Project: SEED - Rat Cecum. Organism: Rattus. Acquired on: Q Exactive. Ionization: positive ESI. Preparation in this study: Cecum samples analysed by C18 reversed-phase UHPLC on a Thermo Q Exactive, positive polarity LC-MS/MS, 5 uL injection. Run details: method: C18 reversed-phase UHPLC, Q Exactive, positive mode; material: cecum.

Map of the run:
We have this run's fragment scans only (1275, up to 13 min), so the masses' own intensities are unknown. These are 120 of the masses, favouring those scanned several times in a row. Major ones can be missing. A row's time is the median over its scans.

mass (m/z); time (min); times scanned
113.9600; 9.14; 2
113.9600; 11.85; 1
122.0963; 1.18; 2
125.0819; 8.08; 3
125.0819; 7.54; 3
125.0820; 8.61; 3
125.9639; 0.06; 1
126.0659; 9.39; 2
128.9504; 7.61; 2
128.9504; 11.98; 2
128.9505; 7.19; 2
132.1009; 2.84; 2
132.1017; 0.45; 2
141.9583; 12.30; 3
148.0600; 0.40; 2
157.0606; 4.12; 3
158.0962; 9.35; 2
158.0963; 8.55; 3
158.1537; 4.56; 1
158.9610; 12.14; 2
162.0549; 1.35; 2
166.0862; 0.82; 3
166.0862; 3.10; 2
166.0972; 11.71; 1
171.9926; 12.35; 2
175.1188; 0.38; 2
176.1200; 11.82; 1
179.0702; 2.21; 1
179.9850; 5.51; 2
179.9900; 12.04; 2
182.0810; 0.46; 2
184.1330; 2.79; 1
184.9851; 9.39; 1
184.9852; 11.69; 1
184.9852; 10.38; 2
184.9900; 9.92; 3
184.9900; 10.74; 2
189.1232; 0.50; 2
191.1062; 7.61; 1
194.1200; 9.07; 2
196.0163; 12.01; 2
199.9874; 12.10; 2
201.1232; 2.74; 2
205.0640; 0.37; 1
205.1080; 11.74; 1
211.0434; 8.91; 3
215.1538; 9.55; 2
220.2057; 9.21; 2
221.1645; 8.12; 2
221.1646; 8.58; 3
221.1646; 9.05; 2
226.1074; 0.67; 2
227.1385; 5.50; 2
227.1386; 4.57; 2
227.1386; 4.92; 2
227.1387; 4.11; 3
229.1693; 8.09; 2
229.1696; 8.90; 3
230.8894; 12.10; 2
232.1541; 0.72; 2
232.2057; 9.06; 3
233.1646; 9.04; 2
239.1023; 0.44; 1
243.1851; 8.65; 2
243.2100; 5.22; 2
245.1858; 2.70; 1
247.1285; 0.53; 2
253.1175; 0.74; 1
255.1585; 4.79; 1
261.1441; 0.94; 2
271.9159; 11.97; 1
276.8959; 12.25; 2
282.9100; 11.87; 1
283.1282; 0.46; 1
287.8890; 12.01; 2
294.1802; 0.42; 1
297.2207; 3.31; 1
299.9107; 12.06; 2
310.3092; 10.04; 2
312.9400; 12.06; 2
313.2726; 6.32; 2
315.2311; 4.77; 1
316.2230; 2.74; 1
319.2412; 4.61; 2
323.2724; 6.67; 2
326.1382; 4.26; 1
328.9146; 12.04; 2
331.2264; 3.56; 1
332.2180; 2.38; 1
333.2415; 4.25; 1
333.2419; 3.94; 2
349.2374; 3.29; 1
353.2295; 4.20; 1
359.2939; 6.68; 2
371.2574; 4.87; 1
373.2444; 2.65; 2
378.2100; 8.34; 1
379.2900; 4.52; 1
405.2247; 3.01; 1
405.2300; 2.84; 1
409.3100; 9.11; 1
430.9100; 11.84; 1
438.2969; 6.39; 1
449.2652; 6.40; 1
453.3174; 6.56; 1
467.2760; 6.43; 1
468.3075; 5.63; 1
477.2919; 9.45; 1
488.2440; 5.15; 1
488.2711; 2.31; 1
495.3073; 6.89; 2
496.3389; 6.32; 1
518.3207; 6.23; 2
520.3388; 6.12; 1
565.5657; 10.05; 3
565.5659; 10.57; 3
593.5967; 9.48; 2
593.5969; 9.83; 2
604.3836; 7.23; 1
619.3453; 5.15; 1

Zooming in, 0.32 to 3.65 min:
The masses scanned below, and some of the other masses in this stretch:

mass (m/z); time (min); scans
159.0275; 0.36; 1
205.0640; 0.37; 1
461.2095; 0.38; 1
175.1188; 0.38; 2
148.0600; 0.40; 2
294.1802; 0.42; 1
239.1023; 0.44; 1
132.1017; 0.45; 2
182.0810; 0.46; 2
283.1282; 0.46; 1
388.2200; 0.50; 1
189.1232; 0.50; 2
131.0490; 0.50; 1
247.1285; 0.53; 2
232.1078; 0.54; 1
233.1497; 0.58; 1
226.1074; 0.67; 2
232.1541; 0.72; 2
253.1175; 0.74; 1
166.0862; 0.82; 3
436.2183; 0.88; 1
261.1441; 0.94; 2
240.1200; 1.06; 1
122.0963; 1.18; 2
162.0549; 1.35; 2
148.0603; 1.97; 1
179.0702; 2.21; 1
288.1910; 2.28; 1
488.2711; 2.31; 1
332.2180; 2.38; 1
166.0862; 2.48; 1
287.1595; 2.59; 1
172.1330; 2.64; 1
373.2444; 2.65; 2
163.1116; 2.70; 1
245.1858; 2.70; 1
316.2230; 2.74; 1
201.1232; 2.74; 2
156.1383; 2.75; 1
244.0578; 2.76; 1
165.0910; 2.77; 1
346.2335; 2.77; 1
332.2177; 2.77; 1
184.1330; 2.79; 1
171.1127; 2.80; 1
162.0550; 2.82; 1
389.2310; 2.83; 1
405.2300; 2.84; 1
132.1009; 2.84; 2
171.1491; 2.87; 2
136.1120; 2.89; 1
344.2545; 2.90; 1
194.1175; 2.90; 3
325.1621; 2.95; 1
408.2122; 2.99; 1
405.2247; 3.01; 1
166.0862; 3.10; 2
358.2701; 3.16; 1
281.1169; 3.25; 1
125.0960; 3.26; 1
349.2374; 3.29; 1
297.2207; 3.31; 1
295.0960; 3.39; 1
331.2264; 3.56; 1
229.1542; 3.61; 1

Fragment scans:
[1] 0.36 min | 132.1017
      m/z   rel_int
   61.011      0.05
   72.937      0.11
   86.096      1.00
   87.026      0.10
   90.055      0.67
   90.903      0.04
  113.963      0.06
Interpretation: Ion C6H14NO2+, likely [M+H]+ of C6H13NO2; structure open. Confidence 0.92. Class: Carboxylic acids and derivatives. This scan alone may not settle the call.
Candidates for C6H13NO2 [M+H]+, with the chance of each: 2-(propan-2-ylamino)propanoic acid, CC(C)NC(C)C(=O)O: 23% | Leucine, CC(C)CC(N)C(=O)O: 7% | something else: 70%
Peaks: 90.055 = C3H8NO2+ (C3H6 lost) | 86.096 = C5H12N+ (CH2O2 lost)

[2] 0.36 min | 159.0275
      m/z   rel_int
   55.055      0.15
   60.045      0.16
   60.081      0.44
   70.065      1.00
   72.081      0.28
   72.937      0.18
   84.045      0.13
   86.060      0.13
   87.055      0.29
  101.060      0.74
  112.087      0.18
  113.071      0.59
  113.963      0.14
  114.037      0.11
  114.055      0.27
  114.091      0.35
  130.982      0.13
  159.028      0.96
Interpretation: Composition C5H4N4NaO+; not identified further. May be an in-source fragment. Much of the strong signal is not assigned to this ion.

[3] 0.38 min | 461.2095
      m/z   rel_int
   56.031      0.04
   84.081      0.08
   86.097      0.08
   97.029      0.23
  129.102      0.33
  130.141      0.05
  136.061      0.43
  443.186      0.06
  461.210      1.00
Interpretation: By mass alone: 136.061 C5H6N5+, 129.102 C6H13N2O+, 97.029 C5H5O2+, 86.097 C5H12N+, 84.081 C5H10N+. Ranked ion formulas (unconfirmed): C19H30N6NaO6+ 0.41.

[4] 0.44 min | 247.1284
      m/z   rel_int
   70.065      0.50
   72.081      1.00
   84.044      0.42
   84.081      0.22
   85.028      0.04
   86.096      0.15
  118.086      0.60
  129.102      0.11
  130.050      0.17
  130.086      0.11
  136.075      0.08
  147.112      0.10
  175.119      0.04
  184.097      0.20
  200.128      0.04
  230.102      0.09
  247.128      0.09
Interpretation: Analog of Gamma-Glutamylalanine (CC(NC(=O)CCC(N)C(=O)O)C(=O)O); mass difference +28.0313, +C2H4. So [M+H]+ of C10H18N2O5. The link is tentative.
Peaks: 247.128 = C10H19N2O5+ (precursor) | 230.102 = C10H16NO5+ (NH3 lost) | 184.097 = C9H14NO3+ (CH5NO2 lost) | 130.086 = C6H12NO2+ (C4H7NO3 lost) | 130.050 = C5H8NO3+ (C5H11NO2 lost) | 118.086 = C5H12NO2+ (C5H7NO3 lost) | 85.028 = C4H5O2+ (C6H14N2O3 lost) | 84.081 = C5H10N+ (C5H9NO5 lost) | 84.044 = C4H6NO+ (C6H13NO4 lost) | 72.081 = C4H10N+ (C6H9NO5 lost) | 70.065 = C4H8N+ (C6H11NO5 lost)

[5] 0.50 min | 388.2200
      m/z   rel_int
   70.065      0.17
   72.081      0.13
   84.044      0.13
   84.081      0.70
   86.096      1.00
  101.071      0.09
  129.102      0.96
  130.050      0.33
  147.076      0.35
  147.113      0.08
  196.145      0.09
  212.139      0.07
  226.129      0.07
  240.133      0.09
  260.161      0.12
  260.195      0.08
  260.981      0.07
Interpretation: Composition C16H30N5O6+; not identified further. Confidence 0.91. Class: Polypeptides.
Peaks: 240.133 = C11H18N3O3+ (C5H12N2O3 lost) | 212.139 = C10H18N3O2+ (C6H12N2O4 lost) | 196.145 = C10H18N3O+ (C6H12N2O5 lost) | 147.113 = C6H15N2O2+ | 147.076 = C5H11N2O3+ | 130.050 = C5H8NO3+ | 129.102 = C6H13N2O+ | 101.071 = C4H9N2O+ | 86.096 = C5H12N+ | 84.081 = C5H10N+ | 84.044 = C4H6NO+ | 72.081 = C4H10N+ | 70.065 = C4H8N+

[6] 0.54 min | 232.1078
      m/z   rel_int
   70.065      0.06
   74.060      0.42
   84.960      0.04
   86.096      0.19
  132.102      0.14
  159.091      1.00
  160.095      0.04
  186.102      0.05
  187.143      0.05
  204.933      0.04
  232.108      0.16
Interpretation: Tentative composition C12H14N3O2+. Confidence 0.86.
Peaks: 232.108 = C12H14N3O2+ (precursor) | 186.102 = C11H12N3+ (CH2O2 lost) | 159.091 = C10H11N2+ (C2H3NO2 lost) | 74.060 = C3H8NO+ (C9H6N2O lost) | 70.065 = C4H8N+ (C8H6N2O2 lost)

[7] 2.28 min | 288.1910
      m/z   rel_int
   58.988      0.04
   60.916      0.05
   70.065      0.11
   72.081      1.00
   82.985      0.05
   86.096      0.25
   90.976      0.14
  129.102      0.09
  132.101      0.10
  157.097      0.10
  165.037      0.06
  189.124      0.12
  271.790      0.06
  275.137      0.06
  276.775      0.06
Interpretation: Ion C13H26N3O4+, likely [M+H]+ of C13H25N3O4; structure open. Confidence 0.96.
Candidates for C13H25N3O4 [M+H]+, with the chance of each: Val-Gly-Ile, CCC(C)C(NC(=O)CNC(=O)C(N)C(C)C)C(=O)O: 36% | Val-Gly-Leu, CC(C)CC(NC(=O)CNC(=O)C(N)C(C)C)C(=O)O: 9% | something else: 55%
Peaks: 189.124 = C8H17N2O3+ (C5H9NO lost) | 157.097 = C7H13N2O2+ (C6H13NO2 lost) | 132.101 = C6H14NO2+ (C7H12N2O2 lost) | 129.102 = C6H13N2O+ (C7H13NO3 lost) | 86.096 = C5H12N+ | 72.081 = C4H10N+ | 70.065 = C4H8N+

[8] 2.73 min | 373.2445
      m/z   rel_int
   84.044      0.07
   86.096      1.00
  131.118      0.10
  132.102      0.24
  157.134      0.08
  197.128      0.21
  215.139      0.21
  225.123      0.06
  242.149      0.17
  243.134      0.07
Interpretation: Tentatively Gln-Leu-Ile, CCC(C)C(NC(=O)C(CC(C)C)NC(=O)C(N)CCC(N)=O)C(=O)O or a related isomer (C17H32N4O5, [M+H]+). Confidence 0.51. Class: Carboxylic acids and derivatives.
Peaks: 243.134 = C11H19N2O4+ (C6H14N2O lost) | 242.149 = C11H20N3O3+ (C6H13NO2 lost) | 225.123 = C11H17N2O3+ (C6H16N2O2 lost) | 215.139 = C10H19N2O3+ (C7H14N2O2 lost) | 197.128 = C10H17N2O2+ (C7H16N2O3 lost) | 157.134 = C8H17N2O+ | 132.102 = C6H14NO2+ | 131.118 = C6H15N2O+ | 86.096 = C5H12N+ | 84.044 = C4H6NO+

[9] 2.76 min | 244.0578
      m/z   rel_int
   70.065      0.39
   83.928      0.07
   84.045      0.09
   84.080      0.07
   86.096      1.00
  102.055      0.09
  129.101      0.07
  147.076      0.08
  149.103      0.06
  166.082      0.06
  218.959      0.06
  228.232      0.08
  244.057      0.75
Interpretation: Composition C11H11NNaO4+; not identified further. Another ion of the same compound would help confirm this.

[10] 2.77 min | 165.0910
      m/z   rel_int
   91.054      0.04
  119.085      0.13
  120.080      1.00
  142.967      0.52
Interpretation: Precursor loses CH2O2 to 119.085. By mass alone: 120.080 C8H10N+, 119.085 C9H11+.

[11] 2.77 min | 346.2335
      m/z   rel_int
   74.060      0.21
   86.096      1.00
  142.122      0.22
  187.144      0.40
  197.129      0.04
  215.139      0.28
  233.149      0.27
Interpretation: Ion C16H32N3O5+, likely [M+H]+ of C16H31N3O5; structure open. Confidence 0.97. Class: Polypeptides.
Candidates for C16H31N3O5 [M+H]+, with the chance of each: Thr-Ile-Ile, CCC(C)C(NC(=O)C(NC(=O)C(N)C(C)O)C(C)CC)C(=O)O: 13% | Thr-Ile-Leu, CCC(C)C(NC(=O)C(N)C(C)O)C(=O)NC(CC(C)C)C(=O)O: 7% | Thr-Leu-Ile, CCC(C)C(NC(=O)C(CC(C)C)NC(=O)C(N)C(C)O)C(=O)O: 5% | something else: 75%
Peaks: 233.149 = C10H21N2O4+ (C6H11NO lost) | 215.139 = C10H19N2O3+ (C6H13NO2 lost) | 197.129 = C10H17N2O2+ (C6H15NO3 lost) | 187.144 = C9H19N2O2+ (C7H13NO3 lost) | 142.122 = C8H16NO+ | 86.096 = C5H12N+ | 74.060 = C3H8NO+

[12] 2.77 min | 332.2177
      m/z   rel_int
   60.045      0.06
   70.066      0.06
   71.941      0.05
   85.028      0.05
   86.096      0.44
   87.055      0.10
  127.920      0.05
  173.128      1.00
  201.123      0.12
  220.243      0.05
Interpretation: Ion C15H30N3O5+, likely [M+H]+ of C15H29N3O5; structure open. Confidence 0.98. Class: Carboxylic acids and derivatives.
Candidates for C15H29N3O5 [M+H]+, with the chance of each: Ser-Ile-Ile, CCC(C)C(NC(=O)C(NC(=O)C(N)CO)C(C)CC)C(=O)O: 16% | Ser-Ile-Leu, CCC(C)C(NC(=O)C(N)CO)C(=O)NC(CC(C)C)C(=O)O: 10% | Ser-Leu-Leu, CC(C)CC(NC(=O)C(CC(C)C)NC(=O)C(N)CO)C(=O)O: 4% | Ser-Leu-Ile, CCC(C)C(NC(=O)C(CC(C)C)NC(=O)C(N)CO)C(=O)O: 4% | something else: 66%
Peaks: 201.123 = C9H17N2O3+ (C6H13NO2 lost) | 173.128 = C8H17N2O2+ (C7H13NO3 lost) | 87.055 = C3H7N2O+ | 86.096 = C5H12N+ | 85.028 = C4H5O2+ | 70.066 = C4H8N+ | 60.045 = C2H6NO+

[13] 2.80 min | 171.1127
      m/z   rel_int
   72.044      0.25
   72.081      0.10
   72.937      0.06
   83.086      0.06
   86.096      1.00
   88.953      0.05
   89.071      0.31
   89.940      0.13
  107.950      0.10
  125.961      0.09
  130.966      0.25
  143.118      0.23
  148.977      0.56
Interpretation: Ion C8H15N2O2+, likely [M+H]+ of C8H14N2O2; structure open. Confidence 0.71.
Candidates for C8H14N2O2 [M+H]+, with the chance of each: 2-methyl-5-propan-2-yl-2,5-dihydropyrazine-3,6-diol, CC1N=C(O)C(C(C)C)N=C1O: 10% | 3-(2-methylpropyl)piperazine-2,5-dione, CC(C)CC1NC(=O)CNC1=O: 4% | something else: 86%
Peaks: 143.118 = C7H15N2O+ (CO lost) | 89.071 = C3H9N2O+ (C5H6O lost) | 86.096 = C5H12N+ (C3H3NO2 lost) | 83.086 = C6H11+ (C2H4N2O2 lost) | 72.081 = C4H10N+ (C4H5NO2 lost) | 72.044 = C3H6NO+ (C5H9NO lost)

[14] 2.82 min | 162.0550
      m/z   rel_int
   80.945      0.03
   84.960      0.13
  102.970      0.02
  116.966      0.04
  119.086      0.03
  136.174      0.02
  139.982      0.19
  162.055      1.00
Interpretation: Likely magnesium adduct ion: MgC3H12N3OS+. Confidence 0.56.

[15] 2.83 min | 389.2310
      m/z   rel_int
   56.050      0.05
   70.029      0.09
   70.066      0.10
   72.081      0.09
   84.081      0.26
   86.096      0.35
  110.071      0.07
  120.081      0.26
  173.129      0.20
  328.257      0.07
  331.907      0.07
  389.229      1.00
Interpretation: By mass alone: 120.081 C8H10N+, 110.071 C5H8N3+, 86.096 C5H12N+, 84.081 C5H10N+, 70.066 C4H8N+, 70.029 C3H4NO+, 56.050 C3H6N+.

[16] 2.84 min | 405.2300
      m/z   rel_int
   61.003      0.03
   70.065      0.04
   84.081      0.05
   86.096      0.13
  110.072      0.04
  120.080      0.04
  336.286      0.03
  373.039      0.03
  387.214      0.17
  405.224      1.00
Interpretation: By mass alone: 120.080 C8H10N+, 86.096 C5H12N+, 84.081 C5H10N+, 70.065 C4H8N+.

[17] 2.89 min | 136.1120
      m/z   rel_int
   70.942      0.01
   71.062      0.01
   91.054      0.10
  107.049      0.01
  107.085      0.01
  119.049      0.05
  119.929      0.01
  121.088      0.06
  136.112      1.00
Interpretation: Composition C9H14N+; not identified further. Confidence 1.00.
Peaks: 136.112 = C9H14N+ (precursor) | 121.088 = C8H11N+• | 107.085 = C8H11+ (CH3N lost) | 91.054 = C7H7+ (C2H7N lost)

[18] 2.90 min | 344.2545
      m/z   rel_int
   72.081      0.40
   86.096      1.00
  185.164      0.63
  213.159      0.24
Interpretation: Ion C17H34N3O4+, likely [M+H]+ of C17H33N3O4; structure open. Confidence 0.99. Class: Polypeptides.
Candidates for C17H33N3O4 [M+H]+, with the chance of each: Val-Ile-Ile, CCC(C)C(NC(=O)C(NC(=O)C(N)C(C)C)C(C)CC)C(=O)O: 6% | Val-Ile-Leu, CCC(C)C(NC(=O)C(N)C(C)C)C(=O)NC(CC(C)C)C(=O)O: 4% | Val-Leu-Ile, CCC(C)C(NC(=O)C(CC(C)C)NC(=O)C(N)C(C)C)C(=O)O: 3% | something else: 87%
Peaks: 213.159 = C11H21N2O2+ (C6H13NO2 lost) | 185.164 = C10H21N2O+ (C7H13NO3 lost) | 86.096 = C5H12N+ | 72.081 = C4H10N+

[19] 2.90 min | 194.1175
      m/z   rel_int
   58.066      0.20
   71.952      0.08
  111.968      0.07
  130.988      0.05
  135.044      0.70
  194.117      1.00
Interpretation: Ion C11H16NO2+, likely [M]+ of C11H16NO2; structure open. Confidence 0.80.
Candidates for C11H16NO2 [M]+, with the chance of each: (4-carboxyphenyl)methyl-trimethylazanium, C[N+](C)(C)Cc1ccc(C(=O)O)cc1: 48% | (3-carboxyphenyl)methyl-trimethylazanium, C[N+](C)(C)Cc1cccc(C(=O)O)c1: 3% | something else: 49%
Peaks: 194.117 = C11H16NO2+ (precursor) | 135.044 = C8H7O2+ (C3H9N lost) | 58.066 = C3H8N+ (C8H8O2 lost)

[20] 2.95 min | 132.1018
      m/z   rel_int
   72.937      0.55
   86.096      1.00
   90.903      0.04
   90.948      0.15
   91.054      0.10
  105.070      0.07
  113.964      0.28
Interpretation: Ion C6H14NO2+, likely [M+H]+ of C6H13NO2; structure open. Much of the strong signal is not assigned to this ion.

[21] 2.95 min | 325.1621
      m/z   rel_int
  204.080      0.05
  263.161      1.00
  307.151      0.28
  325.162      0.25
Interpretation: Tentative composition C15H26NaO6+. Confidence 0.89.
Peaks: 325.162 = C15H26NaO6+ (precursor) | 307.151 = C15H24NaO5+ (H2O lost) | 263.161 = C14H24NaO3+ (CH2O3 lost)

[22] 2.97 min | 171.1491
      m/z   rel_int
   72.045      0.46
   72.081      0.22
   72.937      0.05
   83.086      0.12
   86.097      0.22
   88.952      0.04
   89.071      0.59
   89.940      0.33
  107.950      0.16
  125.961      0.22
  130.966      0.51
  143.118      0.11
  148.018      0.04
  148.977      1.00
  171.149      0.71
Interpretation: Tentative composition C9H19N2O+.

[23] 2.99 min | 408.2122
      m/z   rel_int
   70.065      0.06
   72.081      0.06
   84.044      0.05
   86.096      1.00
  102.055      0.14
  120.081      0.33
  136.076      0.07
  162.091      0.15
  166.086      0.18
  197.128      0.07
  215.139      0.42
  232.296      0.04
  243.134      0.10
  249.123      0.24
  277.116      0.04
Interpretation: Ion C20H30N3O6+, likely [M+H]+ of C20H29N3O6; structure open. Confidence 0.97. Class: Polypeptides.
Candidates for C20H29N3O6 [M+H]+, with the chance of each: Glu-Phe-Ile, CCC(C)C(NC(=O)C(Cc1ccccc1)NC(=O)C(N)CCC(=O)O)C(=O)O: 10% | Glu-Ile-Phe, CCC(C)C(NC(=O)C(N)CCC(=O)O)C(=O)NC(Cc1ccccc1)C(=O)O: 7% | something else: 83%
Peaks: 249.123 = C13H17N2O3+ (C7H13NO3 lost) | 243.134 = C11H19N2O4+ (C9H11NO2 lost) | 215.139 = C10H19N2O3+ (C10H11NO3 lost) | 197.128 = C10H17N2O2+ | 166.086 = C9H12NO2+ | 162.091 = C10H12NO+ | 136.076 = C8H10NO+ | 120.081 = C8H10N+ | 102.055 = C4H8NO2+ | 86.096 = C5H12N+ | 84.044 = C4H6NO+ | 72.081 = C4H10N+ | 70.065 = C4H8N+

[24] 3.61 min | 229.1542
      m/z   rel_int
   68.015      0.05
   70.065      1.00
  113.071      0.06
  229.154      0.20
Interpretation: Composition C11H21N2O3+; not identified further. Confidence 0.92. Class: Carboxylic acids and derivatives. May be an in-source fragment.
Peaks: 229.154 = C11H21N2O3+ (precursor) | 113.071 = C5H9N2O+ (C6H12O2 lost) | 70.065 = C4H8N+ (C7H13NO3 lost)

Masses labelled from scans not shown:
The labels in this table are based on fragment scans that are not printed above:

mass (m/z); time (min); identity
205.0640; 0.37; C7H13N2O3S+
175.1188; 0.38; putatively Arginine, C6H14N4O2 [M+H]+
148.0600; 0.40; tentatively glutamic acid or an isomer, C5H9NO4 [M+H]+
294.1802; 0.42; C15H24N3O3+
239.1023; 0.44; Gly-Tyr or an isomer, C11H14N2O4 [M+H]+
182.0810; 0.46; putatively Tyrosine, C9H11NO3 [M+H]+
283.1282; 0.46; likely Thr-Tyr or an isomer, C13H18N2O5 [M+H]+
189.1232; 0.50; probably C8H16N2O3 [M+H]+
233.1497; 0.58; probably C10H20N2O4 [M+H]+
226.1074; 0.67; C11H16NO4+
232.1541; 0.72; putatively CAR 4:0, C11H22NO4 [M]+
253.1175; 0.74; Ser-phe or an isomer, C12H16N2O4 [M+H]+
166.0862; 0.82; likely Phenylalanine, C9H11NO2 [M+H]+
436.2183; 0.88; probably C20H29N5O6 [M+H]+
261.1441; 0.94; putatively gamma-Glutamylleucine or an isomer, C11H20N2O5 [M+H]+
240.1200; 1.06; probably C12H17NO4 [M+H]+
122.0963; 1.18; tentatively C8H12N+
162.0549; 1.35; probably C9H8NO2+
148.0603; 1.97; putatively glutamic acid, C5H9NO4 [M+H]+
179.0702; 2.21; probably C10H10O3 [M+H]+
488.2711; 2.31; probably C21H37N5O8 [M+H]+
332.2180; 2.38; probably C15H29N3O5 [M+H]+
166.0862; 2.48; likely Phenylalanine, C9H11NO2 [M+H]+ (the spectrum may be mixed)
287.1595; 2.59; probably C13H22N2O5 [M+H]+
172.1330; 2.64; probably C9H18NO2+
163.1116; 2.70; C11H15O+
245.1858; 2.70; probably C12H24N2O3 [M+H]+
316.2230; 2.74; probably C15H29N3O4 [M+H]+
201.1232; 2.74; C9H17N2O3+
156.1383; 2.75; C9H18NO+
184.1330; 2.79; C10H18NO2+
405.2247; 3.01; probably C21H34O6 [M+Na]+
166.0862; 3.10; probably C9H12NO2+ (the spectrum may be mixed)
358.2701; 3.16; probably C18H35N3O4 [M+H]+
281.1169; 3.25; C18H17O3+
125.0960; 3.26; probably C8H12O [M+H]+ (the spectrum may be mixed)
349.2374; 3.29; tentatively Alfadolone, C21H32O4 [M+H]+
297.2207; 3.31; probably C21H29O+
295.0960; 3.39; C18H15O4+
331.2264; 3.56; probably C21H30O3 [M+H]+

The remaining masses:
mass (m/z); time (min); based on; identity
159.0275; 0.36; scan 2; probably C5H4N4NaO+ (the spectrum may be mixed)
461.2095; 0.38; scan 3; no label
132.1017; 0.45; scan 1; probably C6H13NO2 [M+H]+
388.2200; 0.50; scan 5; C16H30N5O6+
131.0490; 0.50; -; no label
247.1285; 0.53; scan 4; probably C10H18N2O5 [M+H]+
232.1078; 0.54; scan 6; tentatively C12H14N3O2+
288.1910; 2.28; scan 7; probably C13H25N3O4 [M+H]+
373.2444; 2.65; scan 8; tentatively Gln-Leu-Ile or an isomer, C17H32N4O5 [M+H]+
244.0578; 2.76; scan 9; probably C11H11NNaO4+
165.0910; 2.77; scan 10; no label
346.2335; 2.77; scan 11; probably C16H31N3O5 [M+H]+
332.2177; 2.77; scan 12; probably C15H29N3O5 [M+H]+
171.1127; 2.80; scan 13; probably C8H14N2O2 [M+H]+
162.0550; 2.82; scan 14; probably a magnesium adduct ion
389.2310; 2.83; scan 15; no label
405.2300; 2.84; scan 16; no label
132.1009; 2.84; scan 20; probably C6H13NO2 [M+H]+ (the spectrum may be mixed)
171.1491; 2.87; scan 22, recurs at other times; tentatively C9H19N2O+ (perhaps background, or a peak's tail)
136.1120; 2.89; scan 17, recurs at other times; C9H14N+ (perhaps background, or a peak's tail)
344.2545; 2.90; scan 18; probably C17H33N3O4 [M+H]+
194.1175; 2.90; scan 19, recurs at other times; probably C11H16NO2 [M]+ (perhaps background, or a peak's tail)
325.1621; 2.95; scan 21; tentatively C15H26NaO6+
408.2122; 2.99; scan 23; probably C20H29N3O6 [M+H]+
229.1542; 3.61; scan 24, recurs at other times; C11H21N2O3+ (perhaps background, or a peak's tail)